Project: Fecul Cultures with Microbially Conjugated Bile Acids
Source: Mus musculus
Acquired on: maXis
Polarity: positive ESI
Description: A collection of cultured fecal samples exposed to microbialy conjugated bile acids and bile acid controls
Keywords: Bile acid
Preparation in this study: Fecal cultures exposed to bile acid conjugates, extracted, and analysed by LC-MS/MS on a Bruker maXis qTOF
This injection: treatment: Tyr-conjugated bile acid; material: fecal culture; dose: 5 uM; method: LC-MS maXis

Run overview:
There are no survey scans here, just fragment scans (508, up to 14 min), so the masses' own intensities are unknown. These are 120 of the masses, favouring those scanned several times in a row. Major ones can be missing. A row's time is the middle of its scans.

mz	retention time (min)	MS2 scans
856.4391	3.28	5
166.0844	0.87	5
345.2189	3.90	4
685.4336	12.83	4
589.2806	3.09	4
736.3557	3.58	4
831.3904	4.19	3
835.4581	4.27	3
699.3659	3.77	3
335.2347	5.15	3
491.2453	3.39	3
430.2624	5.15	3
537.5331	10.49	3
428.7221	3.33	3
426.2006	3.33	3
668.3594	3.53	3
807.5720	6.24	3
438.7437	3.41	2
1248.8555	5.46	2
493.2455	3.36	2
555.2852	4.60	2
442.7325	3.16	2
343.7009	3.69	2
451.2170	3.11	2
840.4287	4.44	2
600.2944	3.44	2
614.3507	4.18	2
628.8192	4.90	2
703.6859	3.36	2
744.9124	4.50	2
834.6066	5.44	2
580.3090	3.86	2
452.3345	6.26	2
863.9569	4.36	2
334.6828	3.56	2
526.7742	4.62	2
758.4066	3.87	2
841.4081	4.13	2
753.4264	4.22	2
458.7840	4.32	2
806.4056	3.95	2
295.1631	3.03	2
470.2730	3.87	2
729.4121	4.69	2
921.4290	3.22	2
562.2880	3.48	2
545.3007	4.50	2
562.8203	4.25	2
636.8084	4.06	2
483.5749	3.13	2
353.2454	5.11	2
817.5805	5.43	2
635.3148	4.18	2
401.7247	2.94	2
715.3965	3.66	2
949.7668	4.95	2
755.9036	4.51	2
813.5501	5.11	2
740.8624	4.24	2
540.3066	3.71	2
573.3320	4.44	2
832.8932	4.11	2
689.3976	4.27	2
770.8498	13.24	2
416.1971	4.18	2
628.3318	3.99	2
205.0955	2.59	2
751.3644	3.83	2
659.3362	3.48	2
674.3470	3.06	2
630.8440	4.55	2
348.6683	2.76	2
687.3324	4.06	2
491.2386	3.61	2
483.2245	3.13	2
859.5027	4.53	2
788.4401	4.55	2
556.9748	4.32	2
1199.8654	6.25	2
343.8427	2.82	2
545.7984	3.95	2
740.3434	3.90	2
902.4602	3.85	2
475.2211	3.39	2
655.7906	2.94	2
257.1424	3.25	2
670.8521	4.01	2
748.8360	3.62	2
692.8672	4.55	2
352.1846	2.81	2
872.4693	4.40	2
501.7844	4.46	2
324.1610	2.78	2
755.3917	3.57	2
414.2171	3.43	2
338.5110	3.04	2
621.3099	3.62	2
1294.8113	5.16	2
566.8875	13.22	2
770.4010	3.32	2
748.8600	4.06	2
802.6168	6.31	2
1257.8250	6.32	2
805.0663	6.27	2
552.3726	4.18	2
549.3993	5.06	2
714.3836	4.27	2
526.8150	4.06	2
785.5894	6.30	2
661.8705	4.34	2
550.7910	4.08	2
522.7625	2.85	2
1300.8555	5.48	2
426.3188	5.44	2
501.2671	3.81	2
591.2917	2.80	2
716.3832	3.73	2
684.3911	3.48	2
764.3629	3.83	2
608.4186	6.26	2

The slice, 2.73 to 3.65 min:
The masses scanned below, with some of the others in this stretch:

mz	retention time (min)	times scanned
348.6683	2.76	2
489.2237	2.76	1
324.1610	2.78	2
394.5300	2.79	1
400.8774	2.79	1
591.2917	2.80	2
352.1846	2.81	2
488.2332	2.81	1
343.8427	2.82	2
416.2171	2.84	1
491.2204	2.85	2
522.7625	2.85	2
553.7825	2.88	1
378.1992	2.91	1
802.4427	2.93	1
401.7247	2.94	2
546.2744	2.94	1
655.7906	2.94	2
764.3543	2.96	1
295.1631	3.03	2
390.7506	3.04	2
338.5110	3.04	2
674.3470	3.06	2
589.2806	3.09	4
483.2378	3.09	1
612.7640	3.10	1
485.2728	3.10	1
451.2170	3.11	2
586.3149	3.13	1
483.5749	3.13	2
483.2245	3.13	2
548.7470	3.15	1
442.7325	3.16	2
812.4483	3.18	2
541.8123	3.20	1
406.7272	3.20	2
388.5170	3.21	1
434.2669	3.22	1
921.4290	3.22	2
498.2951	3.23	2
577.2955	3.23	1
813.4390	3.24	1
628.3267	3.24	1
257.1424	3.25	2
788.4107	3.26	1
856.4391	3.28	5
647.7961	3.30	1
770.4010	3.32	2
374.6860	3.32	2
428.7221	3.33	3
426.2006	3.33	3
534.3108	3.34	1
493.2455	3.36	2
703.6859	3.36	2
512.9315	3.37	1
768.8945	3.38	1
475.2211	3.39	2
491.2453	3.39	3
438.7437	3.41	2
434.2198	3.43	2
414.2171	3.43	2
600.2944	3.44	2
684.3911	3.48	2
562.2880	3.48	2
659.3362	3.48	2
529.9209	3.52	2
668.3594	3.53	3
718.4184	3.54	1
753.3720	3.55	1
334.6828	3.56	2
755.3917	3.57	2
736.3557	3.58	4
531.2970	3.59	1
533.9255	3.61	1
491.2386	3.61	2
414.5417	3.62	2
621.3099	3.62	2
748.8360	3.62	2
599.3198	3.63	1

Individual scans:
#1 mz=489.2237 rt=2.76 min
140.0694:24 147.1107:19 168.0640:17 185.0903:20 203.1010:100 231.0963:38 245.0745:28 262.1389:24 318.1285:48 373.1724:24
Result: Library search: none. No formula scored well.

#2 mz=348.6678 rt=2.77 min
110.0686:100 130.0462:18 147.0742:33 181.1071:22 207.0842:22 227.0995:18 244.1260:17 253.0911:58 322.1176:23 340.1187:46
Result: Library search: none. No formula scored well.

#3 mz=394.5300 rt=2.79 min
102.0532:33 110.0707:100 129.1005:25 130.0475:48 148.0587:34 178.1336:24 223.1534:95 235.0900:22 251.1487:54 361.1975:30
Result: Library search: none. No formula scored well. By mass alone: 102.0532 C4H8NO2+.

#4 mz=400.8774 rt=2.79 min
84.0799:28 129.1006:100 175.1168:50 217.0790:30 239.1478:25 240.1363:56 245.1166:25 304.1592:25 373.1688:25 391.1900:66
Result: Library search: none. No formula scored well. By mass alone: 84.0799 C5H10N+. Possible markers: 84.0799 (lysine or pipecolate immonium).

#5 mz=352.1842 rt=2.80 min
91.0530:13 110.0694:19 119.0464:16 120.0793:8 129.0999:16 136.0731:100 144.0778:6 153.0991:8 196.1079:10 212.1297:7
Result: C17H26N3O5+; most likely C17H25N3O5 as [M+H]+. No structure assigned. A better scan would help confirm this.
Annotated peaks: m/z 91.0530 C7H7+; m/z 110.0694 C5H8N3+; m/z 120.0793 C8H10N+; m/z 129.0999 C6H13N2O+; m/z 136.0731 C8H10NO+; m/z 144.0778 C10H10N+; m/z 153.0991 C8H13N2O+ (C9H13NO4 lost)
Possible structures for C17H25N3O5 [M+H]+ (probability): CC(=O)NCCCCC(NC(=O)C(N)Cc1ccc(O)cc1)C(=O)O (in silico) 0.05; Tyr-Val-Ala, CC(NC(=O)C(NC(=O)C(N)Cc1ccc(O)cc1)C(C)C)C(=O)O 0.04; Tyr-Leu-Gly, CC(C)CC(NC(=O)C(N)Cc1ccc(O)cc1)C(=O)NCC(=O)O 0.04; Tyr-Ala-Val, CC(NC(=O)C(N)Cc1ccc(O)cc1)C(=O)NC(C(=O)O)C(C)C 0.04; Tyr-Ile-Gly, CCC(C)C(NC(=O)C(N)Cc1ccc(O)cc1)C(=O)NCC(=O)O 0.04; something else 0.79

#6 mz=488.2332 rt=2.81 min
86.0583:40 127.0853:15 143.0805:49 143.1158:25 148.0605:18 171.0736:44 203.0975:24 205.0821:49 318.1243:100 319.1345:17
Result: C20H34N5O9+; most likely C20H33N5O9 as [M+H]+. No structure assigned.
Annotated peaks: m/z 86.0583 C4H8NO+; m/z 127.0853 C6H11N2O+; m/z 143.0805 C6H11N2O2+; m/z 143.1158 C7H15N2O+; m/z 148.0605 C6H6N5+; m/z 171.0736 C7H11N2O3+; m/z 319.1345 C14H23O8+ (C6H11N5O lost)
Possible structures for C20H33N5O9 [M+H]+ (probability): CC(C)CC(NC(=O)CN)C(=O)N1CC(O)CC1C(=O)NCC(=O)NC(CCC(=O)O)C(=O)O 0.25; CCC(C)C(NC(=O)CN)C(=O)N1CC(O)CC1C(=O)NCC(=O)NC(CCC(=O)O)C(=O)O (in silico) 0.03; something else 0.72

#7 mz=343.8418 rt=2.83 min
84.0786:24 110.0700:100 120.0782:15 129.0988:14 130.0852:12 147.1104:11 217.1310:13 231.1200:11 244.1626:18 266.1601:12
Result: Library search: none. No formula scored well. By mass alone: 84.0786 C5H10N+. Possible markers: 84.0786 (lysine or pipecolate immonium).

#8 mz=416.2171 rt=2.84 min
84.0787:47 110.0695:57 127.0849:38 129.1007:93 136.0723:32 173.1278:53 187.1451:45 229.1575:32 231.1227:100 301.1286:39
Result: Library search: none. No formula scored well. By mass alone: 84.0787 C5H10N+. Possible markers: 84.0787 (lysine or pipecolate immonium).

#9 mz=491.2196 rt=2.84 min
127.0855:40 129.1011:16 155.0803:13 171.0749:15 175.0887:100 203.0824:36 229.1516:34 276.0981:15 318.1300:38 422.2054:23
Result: Best ion formula, uncertain: C20H35N4O8S+. A better scan would help confirm this.
Annotated peaks: m/z 127.0855 C6H11N2O+; m/z 129.1011 C6H13N2O+; m/z 155.0803 C7H11N2O2+; m/z 171.0749 C7H11N2O3+; m/z 175.0887 C7H15N2OS+; m/z 229.1516 C11H21N2O3+; m/z 276.0981 C10H18N3O4S+

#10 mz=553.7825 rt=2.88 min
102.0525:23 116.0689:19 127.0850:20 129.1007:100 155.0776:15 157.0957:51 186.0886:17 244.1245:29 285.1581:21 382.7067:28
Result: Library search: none. No formula scored well. By mass alone: 116.0689 C5H10NO2+, 102.0525 C4H8NO2+.

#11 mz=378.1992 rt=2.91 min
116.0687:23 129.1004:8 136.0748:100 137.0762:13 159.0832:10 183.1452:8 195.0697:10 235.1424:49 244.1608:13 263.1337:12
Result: Best ion formula, uncertain: C19H28N3O5+. A better scan would help confirm this.
Annotated peaks: m/z 116.0687 C5H10NO2+; m/z 129.1004 C6H13N2O+; m/z 136.0748 C8H10NO+; m/z 235.1424 C13H19N2O2+ (C6H9NO3 lost); m/z 244.1608 C11H22N3O3+ (C8H6O2 lost); m/z 263.1337 C14H19N2O3+ (C5H9NO2 lost)
Possible structures for C19H27N3O5 [M+H]+ (probability): Val-Tyr-Pro, CC(C)C(N)C(=O)NC(Cc1ccc(O)cc1)C(=O)N1CCCC1C(=O)O 0.10; Tyr-Val-Pro, CC(C)C(NC(=O)C(N)Cc1ccc(O)cc1)C(=O)N1CCCC1C(=O)O 0.08; something else 0.82

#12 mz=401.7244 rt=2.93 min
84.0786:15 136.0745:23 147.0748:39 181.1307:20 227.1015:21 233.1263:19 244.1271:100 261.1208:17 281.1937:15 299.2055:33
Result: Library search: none. No formula scored well. By mass alone: 84.0786 C5H10N+. Possible markers: 84.0786 (lysine or pipecolate immonium).

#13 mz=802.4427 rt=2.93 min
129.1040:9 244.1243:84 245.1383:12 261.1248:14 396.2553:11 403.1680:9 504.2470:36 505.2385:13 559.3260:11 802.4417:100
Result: Best ion formula, uncertain: C38H60N9O10+.
Annotated peaks: m/z 245.1383 C13H17N4O+; m/z 802.4417 precursor
Possible structures for C38H59N9O10 [M+H]+ (probability): CC(NC(=O)C(N)CCCCN)C(=O)NC(C(=O)N1CCCC1C(=O)NC(Cc1ccc(O)cc1)C(=O)N1CCCC1C(=O)NC(CCC(N)=O)C(=O)O)C(C)C 0.39; something else 0.61

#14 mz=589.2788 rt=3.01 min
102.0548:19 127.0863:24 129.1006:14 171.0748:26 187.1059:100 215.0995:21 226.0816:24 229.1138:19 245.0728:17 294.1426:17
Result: C24H41N6O11+; most likely C24H40N6O11 as [M+H]+. No structure assigned. A better scan would help confirm this.
Annotated peaks: m/z 102.0548 C4H8NO2+; m/z 127.0863 C6H11N2O+; m/z 129.1006 C6H13N2O+; m/z 171.0748 C7H11N2O3+; m/z 187.1059 C8H15N2O3+; m/z 215.0995 C9H15N2O4+; m/z 294.1426 C14H20N3O4+
Possible structures for C24H40N6O11 [M+H]+ (probability): CC(C)CC(NC(=O)C(CC(N)=O)NC(=O)C(CCC(=O)O)NC(=O)C(NC(=O)C(N)CC(=O)O)C(C)C)C(=O)O (in silico) 0.06; CCC(C)C(NC(=O)C(CC(N)=O)NC(=O)C(CCC(=O)O)NC(=O)C(NC(=O)C(N)CC(=O)O)C(C)C)C(=O)O (in silico) 0.04; something else 0.90

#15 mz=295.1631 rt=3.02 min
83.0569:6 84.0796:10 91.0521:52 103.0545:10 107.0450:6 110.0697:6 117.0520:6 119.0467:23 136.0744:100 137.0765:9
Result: [M+H]+ of C15H22N2O4; probably H-Tyr-Leu-OH, CC(C)CC(NC(=O)C(N)Cc1ccc(O)cc1)C(=O)O or a near isomer. Likely class: Carboxylic acids and derivatives.
Annotated peaks: m/z 84.0796 C5H10N+; m/z 91.0521 C7H7+; m/z 103.0545 C8H7+ (C7H16N2O4 lost); m/z 107.0450 C2H7N2O3+ (C13H16O lost); m/z 117.0520 C5H9O3+ (C10H14N2O lost); m/z 119.0467 C8H7O+ (C7H16N2O3 lost); m/z 136.0744 C8H10NO+ (C7H13NO3 lost)
Possible structures for C15H22N2O4 [M+H]+ (probability): H-Tyr-Leu-OH, CC(C)CC(NC(=O)C(N)Cc1ccc(O)cc1)C(=O)O 0.38; H-Tyr-Ile-OH, CCC(C)C(NC(=O)C(N)Cc1ccc(O)cc1)C(=O)O 0.09; something else 0.53

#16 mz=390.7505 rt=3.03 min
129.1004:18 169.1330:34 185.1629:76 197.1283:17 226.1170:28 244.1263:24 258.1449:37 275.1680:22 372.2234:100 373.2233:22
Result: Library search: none. No formula scored well. By mass alone: 169.1330 C9H17N2O+.

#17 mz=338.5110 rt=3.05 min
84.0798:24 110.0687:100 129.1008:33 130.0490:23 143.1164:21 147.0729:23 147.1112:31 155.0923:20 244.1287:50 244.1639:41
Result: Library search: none. No formula scored well. By mass alone: 84.0798 C5H10N+. Possible markers: 84.0798 (lysine or pipecolate immonium).

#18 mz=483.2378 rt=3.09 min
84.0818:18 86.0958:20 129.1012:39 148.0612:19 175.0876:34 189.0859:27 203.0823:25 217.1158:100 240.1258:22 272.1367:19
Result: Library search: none. No formula scored well. By mass alone: 86.0958 C5H12N+. Possible markers: 86.0958 (leucine or isoleucine immonium).

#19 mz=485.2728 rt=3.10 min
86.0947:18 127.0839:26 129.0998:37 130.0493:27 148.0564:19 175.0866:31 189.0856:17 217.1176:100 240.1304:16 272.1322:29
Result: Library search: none. No formula scored well. By mass alone: 86.0947 C5H12N+. Possible markers: 86.0947 (leucine or isoleucine immonium).

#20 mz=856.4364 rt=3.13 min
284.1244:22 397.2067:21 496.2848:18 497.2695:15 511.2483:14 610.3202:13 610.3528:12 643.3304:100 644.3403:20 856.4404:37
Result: C37H62N9O14+; most likely C37H61N9O14 as [M+H]+. No structure assigned. Likely class: Carboxylic acids and derivatives. A better scan would help confirm this.

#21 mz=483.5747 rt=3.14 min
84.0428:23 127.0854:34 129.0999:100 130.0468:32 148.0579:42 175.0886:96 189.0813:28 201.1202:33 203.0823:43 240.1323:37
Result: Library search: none. No formula scored well.

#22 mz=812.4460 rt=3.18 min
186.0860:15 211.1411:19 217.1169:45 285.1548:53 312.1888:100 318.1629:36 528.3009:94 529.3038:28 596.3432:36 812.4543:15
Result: C36H62N9O12+; most likely C36H61N9O12 as [M+H]+. No structure assigned.
Annotated peaks: m/z 186.0860 C7H12N3O3+

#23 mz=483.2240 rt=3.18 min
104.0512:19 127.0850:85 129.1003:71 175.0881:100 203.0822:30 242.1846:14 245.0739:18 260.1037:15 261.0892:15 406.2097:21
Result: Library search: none. No formula scored well.

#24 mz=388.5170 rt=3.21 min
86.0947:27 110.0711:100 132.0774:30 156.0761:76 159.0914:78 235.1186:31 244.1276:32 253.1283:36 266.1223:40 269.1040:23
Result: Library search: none. No formula scored well. By mass alone: 86.0947 C5H12N+. Possible markers: 86.0947 (leucine or isoleucine immonium).

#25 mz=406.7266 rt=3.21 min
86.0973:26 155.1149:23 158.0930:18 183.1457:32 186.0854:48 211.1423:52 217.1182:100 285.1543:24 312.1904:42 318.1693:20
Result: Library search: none. No formula scored well.

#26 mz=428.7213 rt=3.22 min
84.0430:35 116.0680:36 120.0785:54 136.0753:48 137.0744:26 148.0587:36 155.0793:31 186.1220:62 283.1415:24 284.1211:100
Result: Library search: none. No formula scored well. By mass alone: 116.0680 C5H10NO2+.

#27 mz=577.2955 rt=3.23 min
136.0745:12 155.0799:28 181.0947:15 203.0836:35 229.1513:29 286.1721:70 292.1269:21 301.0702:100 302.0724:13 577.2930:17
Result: C27H41N6O8+; most likely C27H40N6O8 as [M+H]+. No structure assigned. Likely class: Polypeptides.
Annotated peaks: m/z 136.0745 C8H10NO+; m/z 155.0799 C7H11N2O2+; m/z 181.0947 C9H13N2O2+; m/z 203.0836 C16H11+; m/z 229.1513 C11H21N2O3+; m/z 286.1721 C13H24N3O4+; m/z 292.1269 C14H18N3O4+; m/z 577.2930 precursor
Possible structures for C27H40N6O8 [M+H]+ (probability): CC(C)CC(NC(=O)C1CCCN1C(=O)CNC(=O)C(CCC(N)=O)NC(=O)C(N)Cc1ccc(O)cc1)C(=O)O (in silico) 0.08; CCC(C)C(NC(=O)C1CCCN1C(=O)CNC(=O)C(CCC(N)=O)NC(=O)C(N)Cc1ccc(O)cc1)C(=O)O (in silico) 0.03; something else 0.89

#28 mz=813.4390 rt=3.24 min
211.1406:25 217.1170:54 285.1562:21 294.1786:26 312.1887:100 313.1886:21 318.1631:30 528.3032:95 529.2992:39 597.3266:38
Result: C36H61N8O13+; most likely C36H60N8O13 as [M+H]+. No structure assigned.
Annotated peaks: m/z 294.1786 C15H24N3O3+

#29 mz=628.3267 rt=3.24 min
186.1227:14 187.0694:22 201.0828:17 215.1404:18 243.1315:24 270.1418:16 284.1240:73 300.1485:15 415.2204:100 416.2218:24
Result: C27H46N7O10+; most likely C27H45N7O10 as [M+H]+. No structure assigned. A better scan would help confirm this.
Annotated peaks: m/z 186.1227 C8H16N3O2+; m/z 215.1404 C15H19O+

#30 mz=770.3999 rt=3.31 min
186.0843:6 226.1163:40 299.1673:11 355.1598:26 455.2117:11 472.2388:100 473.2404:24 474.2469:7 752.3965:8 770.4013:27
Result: Best ion formula, uncertain: C33H56N9O12+.
Annotated peaks: m/z 226.1163 C10H16N3O3+; m/z 770.4013 precursor

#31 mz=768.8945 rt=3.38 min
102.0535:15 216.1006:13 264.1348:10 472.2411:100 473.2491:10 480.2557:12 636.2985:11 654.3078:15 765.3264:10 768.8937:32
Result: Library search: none. No formula scored well. By mass alone: 102.0535 C4H8NO2+.

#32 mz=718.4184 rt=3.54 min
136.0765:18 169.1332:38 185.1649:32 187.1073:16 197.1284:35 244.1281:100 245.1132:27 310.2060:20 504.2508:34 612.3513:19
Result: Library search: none. No formula scored well. By mass alone: 169.1332 C9H17N2O+.

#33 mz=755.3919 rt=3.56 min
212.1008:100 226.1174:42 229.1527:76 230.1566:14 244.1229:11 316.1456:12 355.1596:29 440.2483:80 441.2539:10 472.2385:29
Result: C33H55N8O12+; most likely C33H54N8O12 as [M+H]+. No structure assigned.
Annotated peaks: m/z 212.1008 C9H14N3O3+; m/z 226.1174 C10H16N3O3+; m/z 229.1527 C11H21N2O3+; m/z 244.1229 C5H18N5O6+

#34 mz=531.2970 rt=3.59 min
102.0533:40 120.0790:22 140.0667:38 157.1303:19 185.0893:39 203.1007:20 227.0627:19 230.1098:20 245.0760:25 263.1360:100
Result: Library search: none. No formula scored well. By mass alone: 102.0533 C4H8NO2+.

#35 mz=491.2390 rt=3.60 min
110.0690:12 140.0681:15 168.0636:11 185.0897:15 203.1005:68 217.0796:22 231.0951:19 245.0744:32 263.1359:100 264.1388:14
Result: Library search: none. No formula scored well.

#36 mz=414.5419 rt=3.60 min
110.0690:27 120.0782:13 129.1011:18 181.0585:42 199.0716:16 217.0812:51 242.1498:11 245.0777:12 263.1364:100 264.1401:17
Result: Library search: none. No formula scored well.

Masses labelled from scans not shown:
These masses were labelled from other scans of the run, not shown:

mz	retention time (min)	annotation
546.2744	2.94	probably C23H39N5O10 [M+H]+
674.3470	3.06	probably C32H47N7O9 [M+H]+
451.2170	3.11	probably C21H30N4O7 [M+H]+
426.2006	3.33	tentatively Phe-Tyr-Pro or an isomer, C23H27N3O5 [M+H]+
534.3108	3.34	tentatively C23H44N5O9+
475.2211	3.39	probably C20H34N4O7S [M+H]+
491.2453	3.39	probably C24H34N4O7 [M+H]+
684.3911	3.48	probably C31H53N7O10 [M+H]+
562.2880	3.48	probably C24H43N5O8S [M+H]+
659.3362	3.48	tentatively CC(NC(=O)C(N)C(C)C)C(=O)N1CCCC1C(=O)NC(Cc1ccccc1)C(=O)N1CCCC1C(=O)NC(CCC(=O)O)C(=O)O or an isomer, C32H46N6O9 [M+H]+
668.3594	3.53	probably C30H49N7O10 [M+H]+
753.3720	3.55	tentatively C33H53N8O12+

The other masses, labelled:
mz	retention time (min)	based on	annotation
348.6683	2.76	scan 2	unknown
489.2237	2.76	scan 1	unknown
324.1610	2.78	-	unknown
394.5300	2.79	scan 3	unknown
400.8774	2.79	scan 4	unknown
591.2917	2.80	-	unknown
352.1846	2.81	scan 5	probably C17H25N3O5 [M+H]+
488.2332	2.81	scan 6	probably C20H33N5O9 [M+H]+
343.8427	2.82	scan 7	unknown
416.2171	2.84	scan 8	unknown
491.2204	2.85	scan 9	tentatively C20H35N4O8S+
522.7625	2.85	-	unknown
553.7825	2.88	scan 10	unknown
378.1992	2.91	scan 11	tentatively C19H28N3O5+
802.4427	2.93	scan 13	tentatively C38H60N9O10+
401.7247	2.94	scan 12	unknown
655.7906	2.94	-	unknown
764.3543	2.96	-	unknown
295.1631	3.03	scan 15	likely H-Tyr-Leu-OH or an isomer, C15H22N2O4 [M+H]+
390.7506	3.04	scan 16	unknown
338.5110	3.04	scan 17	unknown
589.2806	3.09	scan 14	probably C24H40N6O11 [M+H]+
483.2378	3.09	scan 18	unknown
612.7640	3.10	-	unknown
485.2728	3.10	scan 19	unknown
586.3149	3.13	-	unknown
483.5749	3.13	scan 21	unknown
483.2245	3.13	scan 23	unknown
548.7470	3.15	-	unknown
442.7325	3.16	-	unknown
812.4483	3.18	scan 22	probably C36H61N9O12 [M+H]+
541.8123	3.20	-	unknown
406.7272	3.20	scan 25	unknown
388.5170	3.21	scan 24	unknown
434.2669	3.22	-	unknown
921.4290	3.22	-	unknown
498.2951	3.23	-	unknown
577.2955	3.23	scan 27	probably C27H40N6O8 [M+H]+
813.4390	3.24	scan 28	probably C36H60N8O13 [M+H]+
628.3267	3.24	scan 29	probably C27H45N7O10 [M+H]+
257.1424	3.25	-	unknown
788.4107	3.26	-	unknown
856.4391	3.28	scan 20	probably C37H61N9O14 [M+H]+
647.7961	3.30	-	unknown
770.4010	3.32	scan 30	tentatively C33H56N9O12+
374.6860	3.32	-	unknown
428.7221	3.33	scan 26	unknown
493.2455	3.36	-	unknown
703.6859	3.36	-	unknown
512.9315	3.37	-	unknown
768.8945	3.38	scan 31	unknown
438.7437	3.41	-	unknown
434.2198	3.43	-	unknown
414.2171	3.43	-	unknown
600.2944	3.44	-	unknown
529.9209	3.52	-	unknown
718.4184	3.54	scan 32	unknown
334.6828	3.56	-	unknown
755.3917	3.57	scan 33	probably C33H54N8O12 [M+H]+
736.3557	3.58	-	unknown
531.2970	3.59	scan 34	unknown
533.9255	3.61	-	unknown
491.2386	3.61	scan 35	unknown
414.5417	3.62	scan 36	unknown
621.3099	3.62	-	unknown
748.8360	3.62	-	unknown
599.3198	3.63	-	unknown